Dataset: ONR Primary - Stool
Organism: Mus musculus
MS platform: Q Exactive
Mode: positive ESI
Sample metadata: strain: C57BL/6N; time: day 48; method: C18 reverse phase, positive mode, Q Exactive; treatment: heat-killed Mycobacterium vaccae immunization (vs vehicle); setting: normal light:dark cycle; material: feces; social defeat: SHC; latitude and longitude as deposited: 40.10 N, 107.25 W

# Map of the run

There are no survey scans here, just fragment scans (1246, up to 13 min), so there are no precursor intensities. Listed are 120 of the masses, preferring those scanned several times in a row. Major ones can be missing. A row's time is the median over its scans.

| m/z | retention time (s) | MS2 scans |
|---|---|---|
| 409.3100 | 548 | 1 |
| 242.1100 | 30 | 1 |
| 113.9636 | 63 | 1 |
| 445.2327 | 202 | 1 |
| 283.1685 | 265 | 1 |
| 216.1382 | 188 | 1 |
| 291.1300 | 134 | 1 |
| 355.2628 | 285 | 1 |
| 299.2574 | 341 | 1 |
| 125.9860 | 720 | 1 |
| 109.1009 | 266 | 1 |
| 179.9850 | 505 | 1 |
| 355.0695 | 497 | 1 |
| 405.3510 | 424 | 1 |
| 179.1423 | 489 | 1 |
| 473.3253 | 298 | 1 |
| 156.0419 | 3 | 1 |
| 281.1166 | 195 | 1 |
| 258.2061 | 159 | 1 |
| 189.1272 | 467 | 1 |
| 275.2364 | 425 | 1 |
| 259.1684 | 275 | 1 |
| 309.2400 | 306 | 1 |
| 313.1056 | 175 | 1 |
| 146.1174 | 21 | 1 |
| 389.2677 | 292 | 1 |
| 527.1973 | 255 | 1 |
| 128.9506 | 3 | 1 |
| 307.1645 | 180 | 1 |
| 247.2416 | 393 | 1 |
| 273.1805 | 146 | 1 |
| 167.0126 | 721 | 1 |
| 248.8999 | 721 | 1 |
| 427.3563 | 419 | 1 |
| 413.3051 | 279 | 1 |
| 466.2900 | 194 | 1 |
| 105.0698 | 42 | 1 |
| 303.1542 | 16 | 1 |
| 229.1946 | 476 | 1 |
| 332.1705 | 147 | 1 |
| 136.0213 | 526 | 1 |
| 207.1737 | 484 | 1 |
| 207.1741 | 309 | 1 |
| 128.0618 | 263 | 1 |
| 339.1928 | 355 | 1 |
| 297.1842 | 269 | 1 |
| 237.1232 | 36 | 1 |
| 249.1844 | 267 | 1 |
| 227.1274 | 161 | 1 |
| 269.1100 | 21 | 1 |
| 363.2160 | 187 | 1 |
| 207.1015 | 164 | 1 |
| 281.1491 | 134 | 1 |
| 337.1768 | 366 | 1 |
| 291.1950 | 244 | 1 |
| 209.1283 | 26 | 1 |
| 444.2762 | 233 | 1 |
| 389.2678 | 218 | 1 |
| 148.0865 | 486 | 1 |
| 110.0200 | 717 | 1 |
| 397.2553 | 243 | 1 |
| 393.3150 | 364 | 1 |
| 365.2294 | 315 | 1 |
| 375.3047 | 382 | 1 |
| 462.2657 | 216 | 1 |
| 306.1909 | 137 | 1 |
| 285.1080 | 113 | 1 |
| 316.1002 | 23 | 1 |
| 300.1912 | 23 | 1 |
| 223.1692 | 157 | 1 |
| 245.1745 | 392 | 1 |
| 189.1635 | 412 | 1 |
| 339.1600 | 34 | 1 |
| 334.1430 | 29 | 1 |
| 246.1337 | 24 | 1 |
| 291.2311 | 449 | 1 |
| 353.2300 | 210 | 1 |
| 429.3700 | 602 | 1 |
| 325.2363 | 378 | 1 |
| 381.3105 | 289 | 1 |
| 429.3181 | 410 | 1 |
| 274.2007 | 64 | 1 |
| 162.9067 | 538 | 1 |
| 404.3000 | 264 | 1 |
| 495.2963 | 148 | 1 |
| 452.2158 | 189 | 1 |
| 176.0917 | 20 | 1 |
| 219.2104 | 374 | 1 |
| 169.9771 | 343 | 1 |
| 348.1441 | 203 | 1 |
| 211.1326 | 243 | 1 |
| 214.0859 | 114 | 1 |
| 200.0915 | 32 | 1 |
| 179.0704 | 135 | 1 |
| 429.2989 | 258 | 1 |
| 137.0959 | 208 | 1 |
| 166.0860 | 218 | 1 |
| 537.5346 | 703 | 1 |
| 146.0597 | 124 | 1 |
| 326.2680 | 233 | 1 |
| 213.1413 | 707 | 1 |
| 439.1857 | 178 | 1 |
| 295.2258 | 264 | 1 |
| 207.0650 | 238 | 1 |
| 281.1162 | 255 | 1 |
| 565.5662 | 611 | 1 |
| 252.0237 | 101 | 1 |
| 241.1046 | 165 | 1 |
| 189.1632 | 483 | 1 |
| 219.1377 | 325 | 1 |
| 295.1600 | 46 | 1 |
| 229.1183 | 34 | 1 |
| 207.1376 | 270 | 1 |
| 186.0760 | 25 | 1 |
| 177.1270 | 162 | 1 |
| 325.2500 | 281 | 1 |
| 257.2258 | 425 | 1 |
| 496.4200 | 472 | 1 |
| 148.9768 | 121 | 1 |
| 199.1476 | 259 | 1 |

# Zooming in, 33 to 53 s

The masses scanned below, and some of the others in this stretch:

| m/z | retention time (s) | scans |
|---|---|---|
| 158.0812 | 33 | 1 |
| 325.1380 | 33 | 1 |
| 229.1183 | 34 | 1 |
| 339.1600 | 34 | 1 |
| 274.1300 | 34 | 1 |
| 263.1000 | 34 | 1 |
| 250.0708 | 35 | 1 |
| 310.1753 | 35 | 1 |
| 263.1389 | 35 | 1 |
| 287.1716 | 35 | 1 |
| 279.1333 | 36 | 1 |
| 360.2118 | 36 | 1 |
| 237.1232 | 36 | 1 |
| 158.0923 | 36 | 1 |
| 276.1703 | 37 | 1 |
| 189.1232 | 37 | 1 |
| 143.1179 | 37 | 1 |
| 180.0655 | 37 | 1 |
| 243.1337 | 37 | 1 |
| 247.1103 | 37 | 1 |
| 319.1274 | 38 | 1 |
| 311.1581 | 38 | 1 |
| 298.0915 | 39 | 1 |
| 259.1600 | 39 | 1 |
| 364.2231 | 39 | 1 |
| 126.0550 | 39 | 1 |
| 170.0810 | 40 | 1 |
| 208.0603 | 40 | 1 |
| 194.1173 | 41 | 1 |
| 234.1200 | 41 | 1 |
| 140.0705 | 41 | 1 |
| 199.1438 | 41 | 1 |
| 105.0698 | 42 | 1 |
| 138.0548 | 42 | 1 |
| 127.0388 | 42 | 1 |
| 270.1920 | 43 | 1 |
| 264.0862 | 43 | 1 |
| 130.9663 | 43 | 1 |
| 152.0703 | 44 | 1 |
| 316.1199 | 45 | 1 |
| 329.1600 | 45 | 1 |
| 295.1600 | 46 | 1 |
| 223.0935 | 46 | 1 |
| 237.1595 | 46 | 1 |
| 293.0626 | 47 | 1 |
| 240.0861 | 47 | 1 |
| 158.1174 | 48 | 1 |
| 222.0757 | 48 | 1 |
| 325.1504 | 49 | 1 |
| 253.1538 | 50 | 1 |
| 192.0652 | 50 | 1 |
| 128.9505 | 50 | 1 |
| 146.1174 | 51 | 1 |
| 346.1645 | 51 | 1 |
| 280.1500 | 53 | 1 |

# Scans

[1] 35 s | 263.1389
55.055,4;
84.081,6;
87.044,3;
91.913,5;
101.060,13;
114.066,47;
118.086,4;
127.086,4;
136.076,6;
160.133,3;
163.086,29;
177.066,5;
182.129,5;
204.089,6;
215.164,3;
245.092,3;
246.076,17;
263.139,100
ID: Ion formula probably C14H19N2O3+. This ion alone may not settle the call.

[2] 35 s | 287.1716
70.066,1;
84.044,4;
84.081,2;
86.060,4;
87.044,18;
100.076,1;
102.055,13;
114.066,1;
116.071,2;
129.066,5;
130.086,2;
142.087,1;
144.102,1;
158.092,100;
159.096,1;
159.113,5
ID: Fragments with one fitting formula: 159.113 C7H15N2O2+, 158.092 C6H12N3O2+, 129.066 C5H9N2O2+, 102.055 C4H8NO2+, 87.044 C4H7O2+. Candidate ion formulas, none certain: C12H23N4O4+ 0.17. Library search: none.

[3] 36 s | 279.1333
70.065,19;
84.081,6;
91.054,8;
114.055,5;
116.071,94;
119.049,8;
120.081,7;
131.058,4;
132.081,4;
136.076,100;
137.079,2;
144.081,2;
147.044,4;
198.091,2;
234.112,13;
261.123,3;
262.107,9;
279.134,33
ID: [M+H]+ of tyrosyl-proline (C14H18N2O4); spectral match. NC(Cc1ccc(O)cc1)C(=O)N1CCCC1C(=O)O. (Carboxylic acids and derivatives).
Assigned peaks: 279.134: precursor; 262.107: C14H16NO4+ (NH3 lost); 234.112: C13H16NO3+ (CH3NO lost); 198.091: C13H12NO+; 147.044: C9H7O2+; 144.081: C10H10N+; 136.076: C8H10NO+ tyrosine immonium; 132.081: C9H10N+; 120.081: C8H10N+ phenylalanine immonium; 119.049: C8H7O+; 116.071: C5H10NO2+ (piece *N1CCCC1C(=O)O); 114.055: C5H8NO2+ (piece *N1CCCC1C(=O)O); 91.054: C7H7+ benzyl/tropylium; 84.081: C5H10N+; 70.065: C4H8N+ pyrrolinium (proline/pyrrolidine immonium)

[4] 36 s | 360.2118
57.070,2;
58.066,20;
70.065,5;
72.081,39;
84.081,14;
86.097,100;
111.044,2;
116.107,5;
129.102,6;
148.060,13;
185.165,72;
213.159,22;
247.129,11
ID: Ion C16H30N3O6+, likely [M+H]+ of C16H29N3O6; structure open. Likely class: Polypeptides.
Chance of each structure for C16H29N3O6 [M+H]+: Ile-Val-Glu, CCC(C)C(N)C(=O)NC(C(=O)NC(CCC(=O)O)C(=O)O)C(C)C 48%; Leu-Val-Glu, CC(C)CC(N)C(=O)NC(C(=O)NC(CCC(=O)O)C(=O)O)C(C)C 6%; Val-Ile-Glu, CCC(C)C(NC(=O)C(N)C(C)C)C(=O)NC(CCC(=O)O)C(=O)O 4%; other 42%
Assigned peaks: 247.129: C10H19N2O5+; 213.159: C11H21N2O2+; 185.165: C10H21N2O+; 148.060: C5H10NO4+; 129.102: C6H13N2O+; 116.107: C6H14NO+; 86.097: C5H12N+; 84.081: C5H10N+; 72.081: C4H10N+; 70.065: C4H8N+; 58.066: C3H8N+

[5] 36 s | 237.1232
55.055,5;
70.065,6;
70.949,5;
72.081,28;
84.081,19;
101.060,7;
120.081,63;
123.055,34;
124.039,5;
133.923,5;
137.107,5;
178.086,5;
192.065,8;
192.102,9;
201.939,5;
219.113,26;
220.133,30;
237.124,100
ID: Ion C12H17N2O3+, likely [M+H]+ of C12H16N2O3; structure open.
Assigned peaks: 237.124: precursor; 219.113: C12H15N2O2+ (H2O lost); 192.102: C11H14NO2+ (CH3NO lost); 192.065: C10H10NO3+ (C2H7N lost); 178.086: C10H12NO2+ (C2H5NO lost); 137.107: C8H13N2+; 124.039: C6H6NO2+; 123.055: C6H7N2O+; 120.081: C8H10N+; 101.060: C5H9O2+; 84.081: C5H10N+; 72.081: C4H10N+; 70.065: C4H8N+; 55.055: C4H7+

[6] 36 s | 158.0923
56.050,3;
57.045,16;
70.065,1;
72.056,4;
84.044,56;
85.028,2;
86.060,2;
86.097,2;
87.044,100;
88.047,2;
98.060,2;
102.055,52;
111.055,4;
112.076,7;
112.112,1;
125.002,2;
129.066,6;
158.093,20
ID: Ion formula C6H12N3O2+; adduct and structure open.
Assigned peaks: 158.093: precursor; 129.066: C5H9N2O2+ (CH3N lost); 102.055: C4H8NO2+ (C2H4N2 lost); 87.044: C4H7O2+ (C2H5N3 lost); 84.044: C4H6NO+ (C2H6N2O lost); 57.045: C2H5N2+

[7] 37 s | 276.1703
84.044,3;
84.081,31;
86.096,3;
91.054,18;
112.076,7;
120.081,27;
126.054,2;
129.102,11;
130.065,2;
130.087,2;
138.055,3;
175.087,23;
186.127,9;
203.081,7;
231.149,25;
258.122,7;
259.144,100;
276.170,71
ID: Ion formula C15H22N3O2+; adduct and structure open. Likely class: Carboxylic acids and derivatives.
Chance of each structure for C15H21N3O2 [M+H]+: 3-(4-aminobutyl)-6-benzylpiperazine-2,5-dione, NCCCCC1NC(=O)C(Cc2ccccc2)NC1=O 41%; other 59%
Assigned peaks: 276.170: precursor; 259.144: C15H19N2O2+ (NH3 lost); 231.149: C14H19N2O+ (CH3NO lost); 203.081: C11H11N2O2+ (C4H11N lost); 186.127: C13H16N+ (C2H6N2O2 lost); 175.087: C10H11N2O+; 129.102: C6H13N2O+; 120.081: C8H10N+; 112.076: C6H10NO+; 91.054: C7H7+; 84.081: C5H10N+

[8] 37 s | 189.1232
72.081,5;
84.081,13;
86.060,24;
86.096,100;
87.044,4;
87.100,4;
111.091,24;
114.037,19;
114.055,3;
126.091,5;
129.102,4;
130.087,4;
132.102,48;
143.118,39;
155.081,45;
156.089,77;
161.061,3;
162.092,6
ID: Ion C8H17N2O3+, likely [M+H]+ of C8H16N2O3; structure open. Likely class: Carboxylic acids and derivatives.
Assigned peaks: 155.081: C7H11N2O2+; 143.118: C7H15N2O+ (CH2O2 lost); 132.102: C6H14NO2+ (C2H3NO lost); 129.102: C6H13N2O+ (C2H4O2 lost); 126.091: C7H12NO+ (CH5NO2 lost); 111.091: C6H11N2+ (C2H6O3 lost); 87.044: C4H7O2+; 86.096: C5H12N+; 86.060: C4H8NO+; 84.081: C5H10N+; 72.081: C4H10N+

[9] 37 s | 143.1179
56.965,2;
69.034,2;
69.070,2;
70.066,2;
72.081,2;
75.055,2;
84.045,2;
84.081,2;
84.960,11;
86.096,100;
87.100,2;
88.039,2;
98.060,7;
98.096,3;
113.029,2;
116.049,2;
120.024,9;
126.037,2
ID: Ion formula C7H15N2O+; adduct and structure open. Likely class: Carboxylic acids and derivatives. May be an in-source fragment.
Assigned peaks: 98.060: C5H8NO+ (C2H7N lost); 86.096: C5H12N+ (C2H3NO lost)

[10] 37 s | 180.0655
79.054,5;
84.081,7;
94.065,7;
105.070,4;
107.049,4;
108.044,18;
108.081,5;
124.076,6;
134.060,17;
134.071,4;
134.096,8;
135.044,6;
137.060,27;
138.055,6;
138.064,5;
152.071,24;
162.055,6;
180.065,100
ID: Ion formula C9H10NO3+; adduct and structure open.
Assigned peaks: 180.065: precursor; 162.055: C9H8NO2+ (H2O lost); 152.071: C8H10NO2+ (CO lost); 138.055: C7H8NO2+ (C2H2O lost); 137.060: C8H9O2+ (HNCO lost); 135.044: C8H7O2+ (CH3NO lost); 134.060: C8H8NO+ (CH2O2 lost); 124.076: C7H10NO+ (C2O2 lost); 108.081: C7H10N+ (C2O3 lost); 108.044: C6H6NO+ (C3H4O2 lost); 107.049: C7H7O+ (C2H3NO2 lost); 105.070: C8H9+ (CHNO3 lost); 94.065: C6H8N+ (C3H2O3 lost); 79.054: C6H7+

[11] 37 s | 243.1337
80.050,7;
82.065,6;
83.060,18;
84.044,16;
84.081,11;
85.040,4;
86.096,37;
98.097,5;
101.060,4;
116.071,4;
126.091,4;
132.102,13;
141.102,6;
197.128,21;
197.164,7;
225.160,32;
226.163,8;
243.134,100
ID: Ion formula C11H19N2O4+; adduct and structure open. Likely class: Carboxylic acids and derivatives.
Assigned peaks: 243.134: precursor; 197.128: C10H17N2O2+ (CH2O2 lost); 141.102: C7H13N2O+; 132.102: C6H14NO2+; 126.091: C7H12NO+; 116.071: C5H10NO2+; 101.060: C5H9O2+; 98.097: C6H12N+; 86.096: C5H12N+; 85.040: C3H5N2O+; 84.081: C5H10N+; 84.044: C4H6NO+; 83.060: C4H7N2+; 82.065: C5H8N+; 80.050: C5H6N+

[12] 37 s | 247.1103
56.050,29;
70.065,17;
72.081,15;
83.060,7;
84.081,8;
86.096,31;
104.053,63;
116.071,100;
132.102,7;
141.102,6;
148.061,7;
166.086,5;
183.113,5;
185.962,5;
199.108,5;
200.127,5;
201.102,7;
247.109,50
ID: Likely Methionylproline, CSCCC(N)C(=O)N1CCCC1C(=O)O or a close isomer (C10H18N2O3S, [M+H]+). Likely class: Carboxylic acids and derivatives.
Assigned peaks: 247.109: precursor; 200.127: C10H18NO3+ (HNS lost); 199.108: C9H15N2O3+ (CH4S lost); 183.113: C9H15N2O2+ (CH4OS lost); 166.086: C9H12NO2+; 141.102: C7H13N2O+; 132.102: C6H14NO2+; 116.071: C5H10NO2+; 104.053: C4H10NS+; 86.096: C5H12N+; 84.081: C5H10N+; 83.060: C4H7N2+; 72.081: C4H10N+; 70.065: C4H8N+; 56.050: C3H6N+

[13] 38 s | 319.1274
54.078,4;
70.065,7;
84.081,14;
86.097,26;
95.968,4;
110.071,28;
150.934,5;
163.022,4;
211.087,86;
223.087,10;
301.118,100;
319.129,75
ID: Ion C16H19N2O5+, likely [M+H]+ of C16H18N2O5; structure open.
Chance of each structure for C16H18N2O5 [M+H]+: 1-(9H-pyrido[3,4-b]indol-1-yl)pentane-1,2,3,4,5-pentol, OCC(O)C(O)C(O)C(O)c1nccc2c1[nH]c1ccccc12 (in silico) 11%; OCc1cc2c([nH]c3ccccc32)c(C(O)C(O)C(O)CO)n1 6%; 1-(1H-perimidin-2-yl)pentane-1,2,3,4,5-pentol, OCC(O)C(O)C(O)C(O)C1=Nc2cccc3cccc(c23)N1 4%; other 79%
Assigned peaks: 319.129: precursor; 301.118: C16H17N2O4+ (H2O lost); 223.087: C14H11N2O+; 211.087: C13H11N2O+; 86.097: C5H12N+; 84.081: C5H10N+; 70.065: C4H8N+

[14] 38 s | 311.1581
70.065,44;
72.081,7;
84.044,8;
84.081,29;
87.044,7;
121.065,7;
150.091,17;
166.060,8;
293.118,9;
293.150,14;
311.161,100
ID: Ion formula probably C15H23N2O5+. This scan alone may not settle the call.
Assigned peaks: 311.161: precursor; 293.150: C15H21N2O4+ (H2O lost); 150.091: C9H12NO+; 121.065: C8H9O+; 87.044: C4H7O2+; 84.081: C5H10N+; 84.044: C4H6NO+; 72.081: C4H10N+; 70.065: C4H8N+

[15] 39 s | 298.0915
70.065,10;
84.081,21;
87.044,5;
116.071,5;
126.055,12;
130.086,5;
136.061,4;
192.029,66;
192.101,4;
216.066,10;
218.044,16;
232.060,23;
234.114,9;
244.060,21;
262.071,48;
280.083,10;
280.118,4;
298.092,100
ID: Ion C13H16NO7+, likely [M+H]+ of C13H15NO7; structure open.
Assigned peaks: 298.092: precursor; 262.071: C13H12NO5+ (2 H2O lost); 244.060: C13H10NO4+ (3 H2O lost); 232.060: C12H10NO4+; 218.044: C11H8NO4+; 216.066: C12H10NO3+; 192.101: C11H14NO2+; 192.029: C9H6NO4+; 130.086: C6H12NO2+; 126.055: C6H8NO2+; 116.071: C5H10NO2+; 87.044: C4H7O2+; 84.081: C5H10N+; 70.065: C4H8N+

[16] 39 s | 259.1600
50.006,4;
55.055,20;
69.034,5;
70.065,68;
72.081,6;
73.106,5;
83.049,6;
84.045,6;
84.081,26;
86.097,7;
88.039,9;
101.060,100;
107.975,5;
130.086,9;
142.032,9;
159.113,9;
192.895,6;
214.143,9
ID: Fragments with one fitting formula: 86.097 C5H12N+, 84.081 C5H10N+, 84.045 C4H6NO+, 72.081 C4H10N+, 70.065 C4H8N+, 55.055 C4H7+. Formula: undetermined. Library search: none.

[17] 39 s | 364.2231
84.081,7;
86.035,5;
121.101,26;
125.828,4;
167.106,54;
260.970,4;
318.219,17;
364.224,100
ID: Ion formula probably C19H30N3O4+.
Assigned peaks: 364.224: precursor; 167.106: C10H15O2+; 121.101: C9H13+; 84.081: C5H10N+

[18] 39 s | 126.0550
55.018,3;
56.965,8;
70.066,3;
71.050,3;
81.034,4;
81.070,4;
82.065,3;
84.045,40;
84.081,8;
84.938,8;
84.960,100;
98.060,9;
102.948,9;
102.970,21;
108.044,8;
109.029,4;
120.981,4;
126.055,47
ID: Ion formula C6H8NO2+; adduct and structure open. This scan alone may not settle the call.

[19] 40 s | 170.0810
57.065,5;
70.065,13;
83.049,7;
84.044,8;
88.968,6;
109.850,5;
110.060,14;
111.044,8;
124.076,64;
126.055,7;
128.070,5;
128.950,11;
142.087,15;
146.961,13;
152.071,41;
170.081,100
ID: Ion formula C8H12NO3+; adduct and structure open.
Assigned peaks: 170.081: precursor; 152.071: C8H10NO2+ (H2O lost); 142.087: C7H12NO2+ (CO lost); 128.070: C6H10NO2+ (C2H2O lost); 126.055: C6H8NO2+ (C2H4O lost); 124.076: C7H10NO+ (CH2O2 lost); 111.044: C6H7O2+ (C2H5NO lost); 110.060: C6H8NO+ (C2H4O2 lost); 84.044: C4H6NO+ (C4H6O2 lost); 83.049: C5H7O+ (C3H5NO2 lost); 70.065: C4H8N+

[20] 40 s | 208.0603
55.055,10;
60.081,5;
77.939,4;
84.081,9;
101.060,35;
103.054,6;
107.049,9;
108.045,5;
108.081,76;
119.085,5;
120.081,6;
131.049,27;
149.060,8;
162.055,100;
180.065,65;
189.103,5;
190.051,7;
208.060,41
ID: Ion formula C10H10NO4+; adduct and structure open.
Assigned peaks: 208.060: precursor; 180.065: C9H10NO3+ (CO lost); 162.055: C9H8NO2+ (CH2O2 lost); 149.060: C9H9O2+ (CHNO2 lost); 131.049: C9H7O+ (CH3NO3 lost); 120.081: C8H10N+ (C2O4 lost); 108.081: C7H10N+ (C3O4 lost); 108.045: C6H6NO+; 107.049: C7H7O+; 103.054: C8H7+; 55.055: C4H7+

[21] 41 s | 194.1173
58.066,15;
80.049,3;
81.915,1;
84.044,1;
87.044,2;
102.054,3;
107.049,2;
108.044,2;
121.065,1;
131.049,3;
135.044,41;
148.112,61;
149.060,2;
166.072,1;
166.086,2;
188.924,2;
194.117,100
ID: Ion C11H16NO2+, likely [M+H]+ of C11H15NO2; structure open. Likely class: Carboxylic acids and derivatives.
Chance of each structure for C11H15NO2 [M+H]+: N,N-Dimethyl-phenylalanine, CN(C)C(Cc1ccccc1)C(=O)O 35%; other 65%
Assigned peaks: 194.117: precursor; 148.112: C10H14N+ (CH2O2 lost); 135.044: C8H7O2+ (C3H9N lost); 131.049: C9H7O+; 102.054: C4H8NO2+ (C7H8 lost); 87.044: C4H7O2+; 80.049: C5H6N+; 58.066: C3H8N+

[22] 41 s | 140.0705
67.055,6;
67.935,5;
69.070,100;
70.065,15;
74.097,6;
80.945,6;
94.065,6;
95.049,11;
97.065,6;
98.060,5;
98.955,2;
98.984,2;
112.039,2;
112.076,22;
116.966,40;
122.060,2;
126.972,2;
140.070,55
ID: Ion formula C7H10NO2+; adduct and structure open.
Assigned peaks: 140.070: precursor; 112.076: C6H10NO+ (CO lost); 98.060: C5H8NO+ (C2H2O lost); 97.065: C6H9O+ (HNCO lost); 95.049: C6H7O+ (CH3NO lost); 94.065: C6H8N+ (CH2O2 lost); 70.065: C4H8N+ (C3H2O2 lost); 69.070: C5H9+ (C2HNO2 lost); 67.055: C5H7+ (C2H3NO2 lost)

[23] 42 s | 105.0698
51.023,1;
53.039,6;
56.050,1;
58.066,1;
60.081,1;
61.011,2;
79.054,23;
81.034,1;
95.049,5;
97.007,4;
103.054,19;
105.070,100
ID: Ion formula C8H9+; adduct and structure open.
Assigned peaks: 105.070: precursor; 79.054: C6H7+ (C2H2 lost); 53.039: C4H5+ (C4H4 lost)

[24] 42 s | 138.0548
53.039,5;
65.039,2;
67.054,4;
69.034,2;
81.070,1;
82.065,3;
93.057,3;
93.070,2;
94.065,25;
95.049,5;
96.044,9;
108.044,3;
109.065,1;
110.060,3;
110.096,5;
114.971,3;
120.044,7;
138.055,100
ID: Ion formula C7H8NO2+; adduct and structure open.
Assigned peaks: 138.055: precursor; 120.044: C7H6NO+ (H2O lost); 110.060: C6H8NO+ (CO lost); 108.044: C6H6NO+ (CH2O lost); 96.044: C5H6NO+ (C2H2O lost); 95.049: C6H7O+ (HNCO lost); 94.065: C6H8N+ (CO2 lost); 93.057: C6H7N+•; 82.065: C5H8N+ (C2O2 lost); 69.034: C4H5O+ (C3H3NO lost); 67.054: C5H7+ (C2HNO2 lost); 65.039: C5H5+ (C2H3NO2 lost); 53.039: C4H5+ (C3H3NO2 lost)

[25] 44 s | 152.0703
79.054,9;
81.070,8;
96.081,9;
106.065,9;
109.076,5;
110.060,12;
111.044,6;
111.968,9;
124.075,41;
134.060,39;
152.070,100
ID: Ion formula C8H10NO2+; adduct and structure open.
Assigned peaks: 152.070: precursor; 134.060: C8H8NO+ (H2O lost); 124.075: C7H10NO+ (CO lost); 111.044: C6H7O2+ (C2H3N lost); 110.060: C6H8NO+ (C2H2O lost); 106.065: C7H8N+ (CH2O2 lost); 96.081: C6H10N+ (C2O2 lost); 81.070: C6H9+ (C2HNO2 lost); 79.054: C6H7+ (C2H3NO2 lost)

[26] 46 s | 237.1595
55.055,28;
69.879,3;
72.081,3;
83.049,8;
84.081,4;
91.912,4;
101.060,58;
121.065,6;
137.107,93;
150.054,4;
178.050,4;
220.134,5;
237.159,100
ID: Ion formula C13H21N2O2+; adduct and structure open.
Assigned peaks: 237.159: precursor; 220.134: C13H18NO2+ (NH3 lost); 150.054: C8H8NO2+ (C5H13N lost); 137.107: C8H13N2+; 121.065: C8H9O+; 101.060: C5H9O2+; 84.081: C5H10N+; 83.049: C5H7O+; 55.055: C4H7+

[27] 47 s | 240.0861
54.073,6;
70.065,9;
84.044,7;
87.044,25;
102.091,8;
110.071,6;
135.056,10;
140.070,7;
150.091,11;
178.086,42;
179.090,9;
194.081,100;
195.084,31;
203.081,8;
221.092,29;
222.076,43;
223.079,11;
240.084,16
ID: Ion formula C11H14NO5+; adduct and structure open.
Chance of each structure for C11H13NO5 [M+H]+: 2-[(carboxymethyl)(methyl)amino]-5-methoxybenzoic acid, COc1ccc(N(C)CC(=O)O)c(C(=O)O)c1 13%; CC(C(=O)O)N1C(=O)C2C3CCC(O3)C2C1=O 3%; other 84%
Assigned peaks: 240.084: precursor; 222.076: C11H12NO4+ (H2O lost); 194.081: C10H12NO3+ (CH2O2 lost); 178.086: C10H12NO2+ (CH2O3 lost); 150.091: C9H12NO+ (C2H2O4 lost); 140.070: C7H10NO2+; 87.044: C4H7O2+; 84.044: C4H6NO+; 70.065: C4H8N+

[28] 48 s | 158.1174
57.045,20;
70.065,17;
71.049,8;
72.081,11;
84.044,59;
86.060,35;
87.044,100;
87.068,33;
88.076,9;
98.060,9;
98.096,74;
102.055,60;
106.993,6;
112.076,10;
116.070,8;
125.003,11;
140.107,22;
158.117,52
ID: Ion C8H16NO2+, likely [M+H]+ of C8H15NO2; structure open.
Chance of each structure for C8H15NO2 [M+H]+: 4-(2-methylprop-2-enylamino)butanoic acid, C=C(C)CNCCCC(=O)O 36%; N-(5-oxohexyl)acetamide, CC(=O)CCCCNC(C)=O 4%; other 60%
Assigned peaks: 158.117: precursor; 140.107: C8H14NO+ (H2O lost); 116.070: C5H10NO2+ (C3H6 lost); 112.076: C6H10NO+ (C2H6O lost); 102.055: C4H8NO2+ (C4H8 lost); 98.096: C6H12N+ (C2H4O2 lost); 98.060: C5H8NO+ (C3H8O lost); 88.076: C4H10NO+ (C4H6O lost); 87.044: C4H7O2+ (C4H9N lost); 86.060: C4H8NO+ (C4H8O lost); 84.044: C4H6NO+ (C4H10O lost); 72.081: C4H10N+ (C4H6O2 lost); 71.049: C4H7O+ (C4H9NO lost); 70.065: C4H8N+ (C4H8O2 lost)

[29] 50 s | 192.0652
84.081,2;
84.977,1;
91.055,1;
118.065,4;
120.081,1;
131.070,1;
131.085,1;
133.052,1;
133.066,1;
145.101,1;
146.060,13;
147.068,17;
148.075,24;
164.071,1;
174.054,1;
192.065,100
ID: Ion C10H10NO3+, likely [M+H]+ of C10H9NO3; structure open.
Assigned peaks: 192.065: precursor; 174.054: C10H8NO2+ (H2O lost); 164.071: C9H10NO2+ (CO lost); 148.075: C9H10NO+ (CO2 lost); 147.068: C9H9NO+•; 146.060: C9H8NO+ (CH2O2 lost); 120.081: C8H10N+ (C2O3 lost); 118.065: C8H8N+ (C2H2O3 lost); 91.055: C7H7+

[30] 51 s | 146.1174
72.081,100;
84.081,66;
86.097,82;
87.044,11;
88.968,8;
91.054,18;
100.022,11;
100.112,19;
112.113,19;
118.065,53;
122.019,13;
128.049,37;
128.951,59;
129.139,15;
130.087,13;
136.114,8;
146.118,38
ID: Ion formula C7H16NO2+; adduct and structure open. Likely class: Carboxylic acids and derivatives.
Assigned peaks: 146.118: precursor; 130.087: C6H12NO2+ (CH4 lost); 100.112: C6H14N+ (CH2O2 lost); 87.044: C4H7O2+ (C3H9N lost); 86.097: C5H12N+ (C2H4O2 lost); 84.081: C5H10N+ (C2H6O2 lost); 72.081: C4H10N+ (C3H6O2 lost)

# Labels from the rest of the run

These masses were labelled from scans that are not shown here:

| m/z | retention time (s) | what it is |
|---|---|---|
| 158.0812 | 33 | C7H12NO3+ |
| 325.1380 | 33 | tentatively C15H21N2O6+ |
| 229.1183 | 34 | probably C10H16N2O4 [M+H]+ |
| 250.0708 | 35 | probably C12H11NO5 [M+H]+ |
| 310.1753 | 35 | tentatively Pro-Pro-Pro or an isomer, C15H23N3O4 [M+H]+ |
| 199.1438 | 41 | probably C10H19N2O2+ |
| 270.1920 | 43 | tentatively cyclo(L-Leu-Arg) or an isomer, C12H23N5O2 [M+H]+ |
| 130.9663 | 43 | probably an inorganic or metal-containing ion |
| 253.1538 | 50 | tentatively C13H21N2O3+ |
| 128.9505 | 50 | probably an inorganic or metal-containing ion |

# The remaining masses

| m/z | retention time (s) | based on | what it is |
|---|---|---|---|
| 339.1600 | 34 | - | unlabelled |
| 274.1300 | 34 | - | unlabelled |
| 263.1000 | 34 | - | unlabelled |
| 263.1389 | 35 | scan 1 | tentatively C14H19N2O3+ |
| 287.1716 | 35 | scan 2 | unlabelled |
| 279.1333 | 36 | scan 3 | putatively tyrosyl-proline, C14H18N2O4 [M+H]+ |
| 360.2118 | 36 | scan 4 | probably C16H29N3O6 [M+H]+ |
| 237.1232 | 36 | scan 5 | probably C12H16N2O3 [M+H]+ |
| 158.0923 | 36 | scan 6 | C6H12N3O2+ |
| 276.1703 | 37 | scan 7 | C15H22N3O2+ |
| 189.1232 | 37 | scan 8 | probably C8H16N2O3 [M+H]+ |
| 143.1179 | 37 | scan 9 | C7H15N2O+ |
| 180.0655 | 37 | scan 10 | C9H10NO3+ |
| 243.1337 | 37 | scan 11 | C11H19N2O4+ |
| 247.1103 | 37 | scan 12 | likely Methionylproline or an isomer, C10H18N2O3S [M+H]+ |
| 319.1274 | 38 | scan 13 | probably C16H18N2O5 [M+H]+ |
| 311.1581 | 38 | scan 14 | tentatively C15H23N2O5+ |
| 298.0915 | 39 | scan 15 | probably C13H15NO7 [M+H]+ |
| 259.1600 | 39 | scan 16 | unlabelled |
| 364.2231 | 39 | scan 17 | tentatively C19H30N3O4+ |
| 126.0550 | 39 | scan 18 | probably C6H8NO2+ |
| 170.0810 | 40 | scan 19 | C8H12NO3+ |
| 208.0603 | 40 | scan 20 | C10H10NO4+ |
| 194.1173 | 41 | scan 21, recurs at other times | probably C11H15NO2 [M+H]+ (perhaps background, or a peak's tail) |
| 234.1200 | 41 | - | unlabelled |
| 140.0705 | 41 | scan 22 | C7H10NO2+ |
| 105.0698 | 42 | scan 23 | C8H9+ |
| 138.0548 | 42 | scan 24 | C7H8NO2+ |
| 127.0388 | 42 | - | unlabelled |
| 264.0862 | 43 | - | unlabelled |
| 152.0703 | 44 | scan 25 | C8H10NO2+ |
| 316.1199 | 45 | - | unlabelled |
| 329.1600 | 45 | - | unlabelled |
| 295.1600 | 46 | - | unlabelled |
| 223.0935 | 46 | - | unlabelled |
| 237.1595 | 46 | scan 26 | C13H21N2O2+ |
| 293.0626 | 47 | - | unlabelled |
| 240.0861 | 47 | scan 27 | C11H14NO5+ |
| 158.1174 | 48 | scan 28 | probably C8H15NO2 [M+H]+ |
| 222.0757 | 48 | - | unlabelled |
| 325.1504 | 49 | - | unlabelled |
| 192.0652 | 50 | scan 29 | probably C10H9NO3 [M+H]+ |
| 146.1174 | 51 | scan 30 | C7H16NO2+ |
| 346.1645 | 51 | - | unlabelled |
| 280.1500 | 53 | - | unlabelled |